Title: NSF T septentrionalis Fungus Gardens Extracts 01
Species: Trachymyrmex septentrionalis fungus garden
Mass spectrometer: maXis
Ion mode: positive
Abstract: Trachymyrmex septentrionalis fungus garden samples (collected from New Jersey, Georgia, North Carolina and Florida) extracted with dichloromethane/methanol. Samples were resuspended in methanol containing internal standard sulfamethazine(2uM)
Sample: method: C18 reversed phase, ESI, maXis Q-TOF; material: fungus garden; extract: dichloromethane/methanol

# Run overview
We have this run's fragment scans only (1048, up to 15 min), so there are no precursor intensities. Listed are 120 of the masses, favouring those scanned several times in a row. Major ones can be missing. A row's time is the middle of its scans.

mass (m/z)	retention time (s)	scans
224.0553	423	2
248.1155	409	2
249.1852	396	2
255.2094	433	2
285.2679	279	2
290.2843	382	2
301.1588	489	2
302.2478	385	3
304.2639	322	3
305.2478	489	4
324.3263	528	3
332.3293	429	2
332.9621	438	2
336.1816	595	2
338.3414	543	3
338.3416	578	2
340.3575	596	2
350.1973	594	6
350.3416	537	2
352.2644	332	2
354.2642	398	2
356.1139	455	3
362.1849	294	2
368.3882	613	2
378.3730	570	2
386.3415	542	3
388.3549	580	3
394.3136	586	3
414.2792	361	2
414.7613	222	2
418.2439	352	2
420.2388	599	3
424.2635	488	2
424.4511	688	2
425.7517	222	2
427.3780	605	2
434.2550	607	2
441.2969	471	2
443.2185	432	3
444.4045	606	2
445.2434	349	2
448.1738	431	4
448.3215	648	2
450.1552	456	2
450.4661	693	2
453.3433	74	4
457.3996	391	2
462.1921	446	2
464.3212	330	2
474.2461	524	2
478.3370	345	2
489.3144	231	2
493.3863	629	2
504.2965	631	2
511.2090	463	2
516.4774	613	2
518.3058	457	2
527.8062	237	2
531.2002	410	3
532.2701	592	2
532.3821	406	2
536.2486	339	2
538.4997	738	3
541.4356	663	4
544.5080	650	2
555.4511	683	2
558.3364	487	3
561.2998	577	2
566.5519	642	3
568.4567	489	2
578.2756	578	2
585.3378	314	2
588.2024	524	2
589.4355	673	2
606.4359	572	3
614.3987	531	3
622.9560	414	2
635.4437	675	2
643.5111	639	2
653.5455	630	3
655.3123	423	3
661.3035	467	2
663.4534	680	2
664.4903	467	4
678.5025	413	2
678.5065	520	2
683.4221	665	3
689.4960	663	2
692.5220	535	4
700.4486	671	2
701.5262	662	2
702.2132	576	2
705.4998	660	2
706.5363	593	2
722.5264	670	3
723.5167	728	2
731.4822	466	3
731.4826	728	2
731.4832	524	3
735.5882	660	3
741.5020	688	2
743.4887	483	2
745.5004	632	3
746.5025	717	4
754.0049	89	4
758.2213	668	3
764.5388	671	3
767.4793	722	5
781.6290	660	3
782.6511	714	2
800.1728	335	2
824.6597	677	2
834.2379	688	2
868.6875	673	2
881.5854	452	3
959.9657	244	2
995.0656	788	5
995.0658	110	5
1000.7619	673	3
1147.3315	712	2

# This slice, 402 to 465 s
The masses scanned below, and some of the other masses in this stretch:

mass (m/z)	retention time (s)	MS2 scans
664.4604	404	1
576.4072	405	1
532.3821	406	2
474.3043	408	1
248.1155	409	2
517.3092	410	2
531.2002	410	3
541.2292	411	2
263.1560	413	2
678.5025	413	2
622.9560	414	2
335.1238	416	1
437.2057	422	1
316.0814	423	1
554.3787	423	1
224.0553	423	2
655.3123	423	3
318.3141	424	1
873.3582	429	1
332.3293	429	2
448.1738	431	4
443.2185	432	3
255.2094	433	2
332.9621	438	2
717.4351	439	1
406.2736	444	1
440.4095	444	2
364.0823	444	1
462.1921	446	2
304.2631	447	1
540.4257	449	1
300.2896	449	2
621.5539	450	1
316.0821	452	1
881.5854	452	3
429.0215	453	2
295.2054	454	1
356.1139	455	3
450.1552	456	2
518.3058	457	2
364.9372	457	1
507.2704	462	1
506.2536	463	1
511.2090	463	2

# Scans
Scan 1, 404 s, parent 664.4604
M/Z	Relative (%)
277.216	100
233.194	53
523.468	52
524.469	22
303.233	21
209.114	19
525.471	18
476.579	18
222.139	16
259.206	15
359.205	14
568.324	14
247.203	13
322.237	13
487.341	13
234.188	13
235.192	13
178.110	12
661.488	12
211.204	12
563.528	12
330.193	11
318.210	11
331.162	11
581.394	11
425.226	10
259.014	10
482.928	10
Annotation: Tentative composition C34H66NO11+. A better scan would help confirm this.

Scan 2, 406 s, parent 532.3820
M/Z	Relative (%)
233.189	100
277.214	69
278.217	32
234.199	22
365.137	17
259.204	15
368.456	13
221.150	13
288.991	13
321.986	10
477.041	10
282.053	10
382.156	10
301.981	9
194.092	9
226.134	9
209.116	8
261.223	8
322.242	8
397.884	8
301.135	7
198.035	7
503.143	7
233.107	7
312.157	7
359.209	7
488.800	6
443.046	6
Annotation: Tentative composition C28H54NO8+. A better scan would help confirm this.

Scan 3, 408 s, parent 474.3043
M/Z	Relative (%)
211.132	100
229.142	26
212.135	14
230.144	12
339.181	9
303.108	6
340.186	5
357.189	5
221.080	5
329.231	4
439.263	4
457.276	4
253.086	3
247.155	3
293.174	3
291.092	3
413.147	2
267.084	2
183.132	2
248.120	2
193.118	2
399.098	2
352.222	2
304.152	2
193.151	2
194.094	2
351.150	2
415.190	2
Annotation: Ion C24H44NO8+, likely [M+NH4]+ of C24H40O8; structure open.
Peak formulas, by exact mass:
  357.189 C18H29O7+ (C6H15NO lost)
  329.231 C18H33O5+ (C6H11NO3 lost)
  303.108 C13H19O8+ (C11H25N lost)
  221.080 C12H13O4+
  211.132 C12H19O3+

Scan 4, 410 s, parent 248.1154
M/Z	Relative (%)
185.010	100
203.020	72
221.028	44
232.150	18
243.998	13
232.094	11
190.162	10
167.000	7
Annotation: Tentative composition C10H19ClN3O2+. A better scan would help confirm this. Much of the strong signal is not assigned to this ion.

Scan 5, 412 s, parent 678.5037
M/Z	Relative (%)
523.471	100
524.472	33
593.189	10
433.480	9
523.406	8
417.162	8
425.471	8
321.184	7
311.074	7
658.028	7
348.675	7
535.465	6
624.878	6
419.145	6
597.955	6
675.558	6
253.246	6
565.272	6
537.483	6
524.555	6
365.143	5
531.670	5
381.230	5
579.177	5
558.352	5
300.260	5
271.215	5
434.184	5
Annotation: Tentative composition C36H73NO8P+.
Peak formulas, by exact mass:
  523.471 C33H63O4+ (C3H10NO4P lost)
  425.471 C29H61O+
  321.184 C22H25O2+

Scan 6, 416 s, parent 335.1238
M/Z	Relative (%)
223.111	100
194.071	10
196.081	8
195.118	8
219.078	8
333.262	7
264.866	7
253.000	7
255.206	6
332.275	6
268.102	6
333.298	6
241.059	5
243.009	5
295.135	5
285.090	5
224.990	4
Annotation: Tentative composition C19H20NaO4+. May be an in-source fragment.
Peak formulas, by exact mass:
  223.111 C16H15O+ (C3H5NaO3 lost)
  219.078 C14H12NaO+ (C5H8O3 lost)
  194.071 C12H11NaO+•

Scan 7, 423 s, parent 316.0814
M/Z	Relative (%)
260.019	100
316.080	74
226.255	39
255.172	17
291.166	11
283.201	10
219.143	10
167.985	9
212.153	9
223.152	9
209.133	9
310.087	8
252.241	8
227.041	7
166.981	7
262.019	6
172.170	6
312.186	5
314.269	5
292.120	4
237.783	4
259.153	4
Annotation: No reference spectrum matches. No formula scored well. Losses from the precursor: C4H8 to 260.019.

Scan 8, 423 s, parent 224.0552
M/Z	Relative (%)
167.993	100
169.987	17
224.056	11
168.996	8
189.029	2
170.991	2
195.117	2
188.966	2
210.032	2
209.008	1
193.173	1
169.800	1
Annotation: Ion C11H14NS2+, likely [M+H]+ of C11H13NS2; structure open. A better scan would help confirm this.
Peak formulas, by exact mass:
  224.056 C11H14NS2+ (precursor)
  167.993 C7H6NS2+ (C4H8 lost)
Candidates for C11H13NS2 [M+H]+, with the chance of each:
  2-tert-butylsulfanyl-1,3-benzothiazole, CC(C)(C)Sc1nc2ccccc2s1 (0.17)
  Butylcaptax, CCCCSc1nc2ccccc2s1 (0.05)
  2-butan-2-ylsulfanyl-1,3-benzothiazole, CCC(C)Sc1nc2ccccc2s1 (0.03)
  not listed (0.75)

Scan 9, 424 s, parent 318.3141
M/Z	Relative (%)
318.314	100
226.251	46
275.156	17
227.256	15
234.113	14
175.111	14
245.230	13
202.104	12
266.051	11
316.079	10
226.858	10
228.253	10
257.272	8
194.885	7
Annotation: Tentative composition C22H40N+. A better scan would help confirm this.

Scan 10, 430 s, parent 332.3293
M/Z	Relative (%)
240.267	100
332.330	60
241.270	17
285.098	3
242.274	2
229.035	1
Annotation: Tentative composition C23H42N+. A better scan would help confirm this.

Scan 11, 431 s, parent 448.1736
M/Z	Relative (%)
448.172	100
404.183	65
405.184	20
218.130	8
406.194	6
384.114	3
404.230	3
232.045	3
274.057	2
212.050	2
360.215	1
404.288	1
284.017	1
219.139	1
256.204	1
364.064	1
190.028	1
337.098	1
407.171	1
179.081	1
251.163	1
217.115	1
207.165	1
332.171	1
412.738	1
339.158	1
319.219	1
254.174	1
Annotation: Tentative composition C24H27NNaO6+. A better scan would help confirm this.
Peak formulas, by exact mass:
  448.172 C24H27NNaO6+ (precursor)
  404.183 C23H27NNaO4+ (CO2 lost)
  218.130 C14H18O2+•

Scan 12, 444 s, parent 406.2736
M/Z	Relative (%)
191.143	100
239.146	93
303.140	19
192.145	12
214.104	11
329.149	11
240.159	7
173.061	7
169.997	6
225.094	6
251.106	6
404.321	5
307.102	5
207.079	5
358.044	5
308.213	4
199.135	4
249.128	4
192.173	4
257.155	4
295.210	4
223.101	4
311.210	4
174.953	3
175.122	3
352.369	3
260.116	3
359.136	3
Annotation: Tentative composition C27H36NO2+. Much of the strong signal is not assigned to this ion.

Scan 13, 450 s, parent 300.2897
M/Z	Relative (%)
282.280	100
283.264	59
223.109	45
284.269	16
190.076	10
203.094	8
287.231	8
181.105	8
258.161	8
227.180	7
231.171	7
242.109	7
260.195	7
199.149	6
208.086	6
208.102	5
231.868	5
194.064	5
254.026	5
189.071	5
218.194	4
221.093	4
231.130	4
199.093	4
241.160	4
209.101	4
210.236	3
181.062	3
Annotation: Ion C18H38NO2+, likely [M+H]+ of C18H37NO2; structure open.

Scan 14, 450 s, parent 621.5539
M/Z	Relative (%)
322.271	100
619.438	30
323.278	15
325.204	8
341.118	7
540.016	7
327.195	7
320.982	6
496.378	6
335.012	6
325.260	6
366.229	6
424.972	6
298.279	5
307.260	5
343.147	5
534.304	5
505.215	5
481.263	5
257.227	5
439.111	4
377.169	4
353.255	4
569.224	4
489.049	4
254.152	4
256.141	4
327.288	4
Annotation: Comes out with scan 13, and together they fit one molecule, C18H37NO2, as [M+H]+ there and [2M+Na]+ here. That would make the ion C36H74N2NaO4+.
Peak formulas, by exact mass:
  322.271 C18H37NNaO2+

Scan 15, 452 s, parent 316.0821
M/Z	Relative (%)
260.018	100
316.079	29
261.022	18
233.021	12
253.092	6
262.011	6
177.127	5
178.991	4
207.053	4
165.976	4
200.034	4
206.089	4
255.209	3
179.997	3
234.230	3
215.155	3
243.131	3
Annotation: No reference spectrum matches. Ranked ion formulas (unconfirmed): C16H14NO6+, score 0.13.

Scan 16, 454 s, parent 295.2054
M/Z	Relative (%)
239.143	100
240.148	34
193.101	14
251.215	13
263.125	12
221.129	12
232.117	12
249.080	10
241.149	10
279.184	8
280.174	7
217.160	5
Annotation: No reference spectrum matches. No formula scored well. Losses from the precursor: CO2 to 251.215, C4H8 to 239.143.

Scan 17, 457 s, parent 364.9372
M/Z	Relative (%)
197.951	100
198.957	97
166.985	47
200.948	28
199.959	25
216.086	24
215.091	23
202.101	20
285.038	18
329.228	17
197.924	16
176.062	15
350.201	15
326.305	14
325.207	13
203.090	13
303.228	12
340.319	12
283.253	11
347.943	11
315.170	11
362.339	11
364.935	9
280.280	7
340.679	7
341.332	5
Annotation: Likely inorganic or metal-containing ion. A better scan would help confirm this.

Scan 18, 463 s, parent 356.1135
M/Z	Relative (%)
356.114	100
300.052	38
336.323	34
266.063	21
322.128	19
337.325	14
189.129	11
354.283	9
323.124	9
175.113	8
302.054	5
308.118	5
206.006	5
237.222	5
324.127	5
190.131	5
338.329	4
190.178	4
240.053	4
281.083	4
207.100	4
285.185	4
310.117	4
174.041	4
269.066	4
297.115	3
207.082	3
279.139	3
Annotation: Tentative composition C20H22NOS2+. A better scan would help confirm this.

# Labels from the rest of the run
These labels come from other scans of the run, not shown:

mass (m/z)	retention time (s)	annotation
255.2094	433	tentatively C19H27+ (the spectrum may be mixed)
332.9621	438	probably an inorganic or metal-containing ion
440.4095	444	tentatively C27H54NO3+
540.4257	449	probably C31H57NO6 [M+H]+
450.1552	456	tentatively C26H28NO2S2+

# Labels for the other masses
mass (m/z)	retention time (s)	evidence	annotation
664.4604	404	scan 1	tentatively C34H66NO11+
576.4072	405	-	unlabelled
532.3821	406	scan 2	tentatively C28H54NO8+
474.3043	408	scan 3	probably C24H40O8 [M+NH4]+
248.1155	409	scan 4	tentatively C10H19ClN3O2+ (the spectrum may be mixed)
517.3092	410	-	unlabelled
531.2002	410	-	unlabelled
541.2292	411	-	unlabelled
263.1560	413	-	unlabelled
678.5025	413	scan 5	tentatively C36H73NO8P+
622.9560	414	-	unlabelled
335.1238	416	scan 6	tentatively C19H20NaO4+
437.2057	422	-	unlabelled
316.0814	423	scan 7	unlabelled
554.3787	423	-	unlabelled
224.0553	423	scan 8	probably C11H13NS2 [M+H]+
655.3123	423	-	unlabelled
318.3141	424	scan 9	tentatively C22H40N+
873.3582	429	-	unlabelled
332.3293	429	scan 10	tentatively C23H42N+
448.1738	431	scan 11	tentatively C24H27NNaO6+
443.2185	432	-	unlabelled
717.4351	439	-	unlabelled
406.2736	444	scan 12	tentatively C27H36NO2+ (the spectrum may be mixed)
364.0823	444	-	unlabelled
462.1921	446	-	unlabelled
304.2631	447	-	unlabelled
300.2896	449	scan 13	probably C18H37NO2 [M+H]+
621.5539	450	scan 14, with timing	probably [2M+Na]+ of the molecule that gives 300.2896 (C18H37NO2)
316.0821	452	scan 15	unlabelled
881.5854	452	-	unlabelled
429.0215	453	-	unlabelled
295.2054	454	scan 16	unlabelled
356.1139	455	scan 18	tentatively C20H22NOS2+
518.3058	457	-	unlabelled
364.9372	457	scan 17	probably an inorganic or metal-containing ion
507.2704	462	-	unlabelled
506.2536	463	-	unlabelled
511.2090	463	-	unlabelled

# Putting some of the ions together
- At 449 s, 2 masses probably come from one molecule, C18H37NO2: 300.2896 [M+H]+ and 621.5539 [2M+Na]+.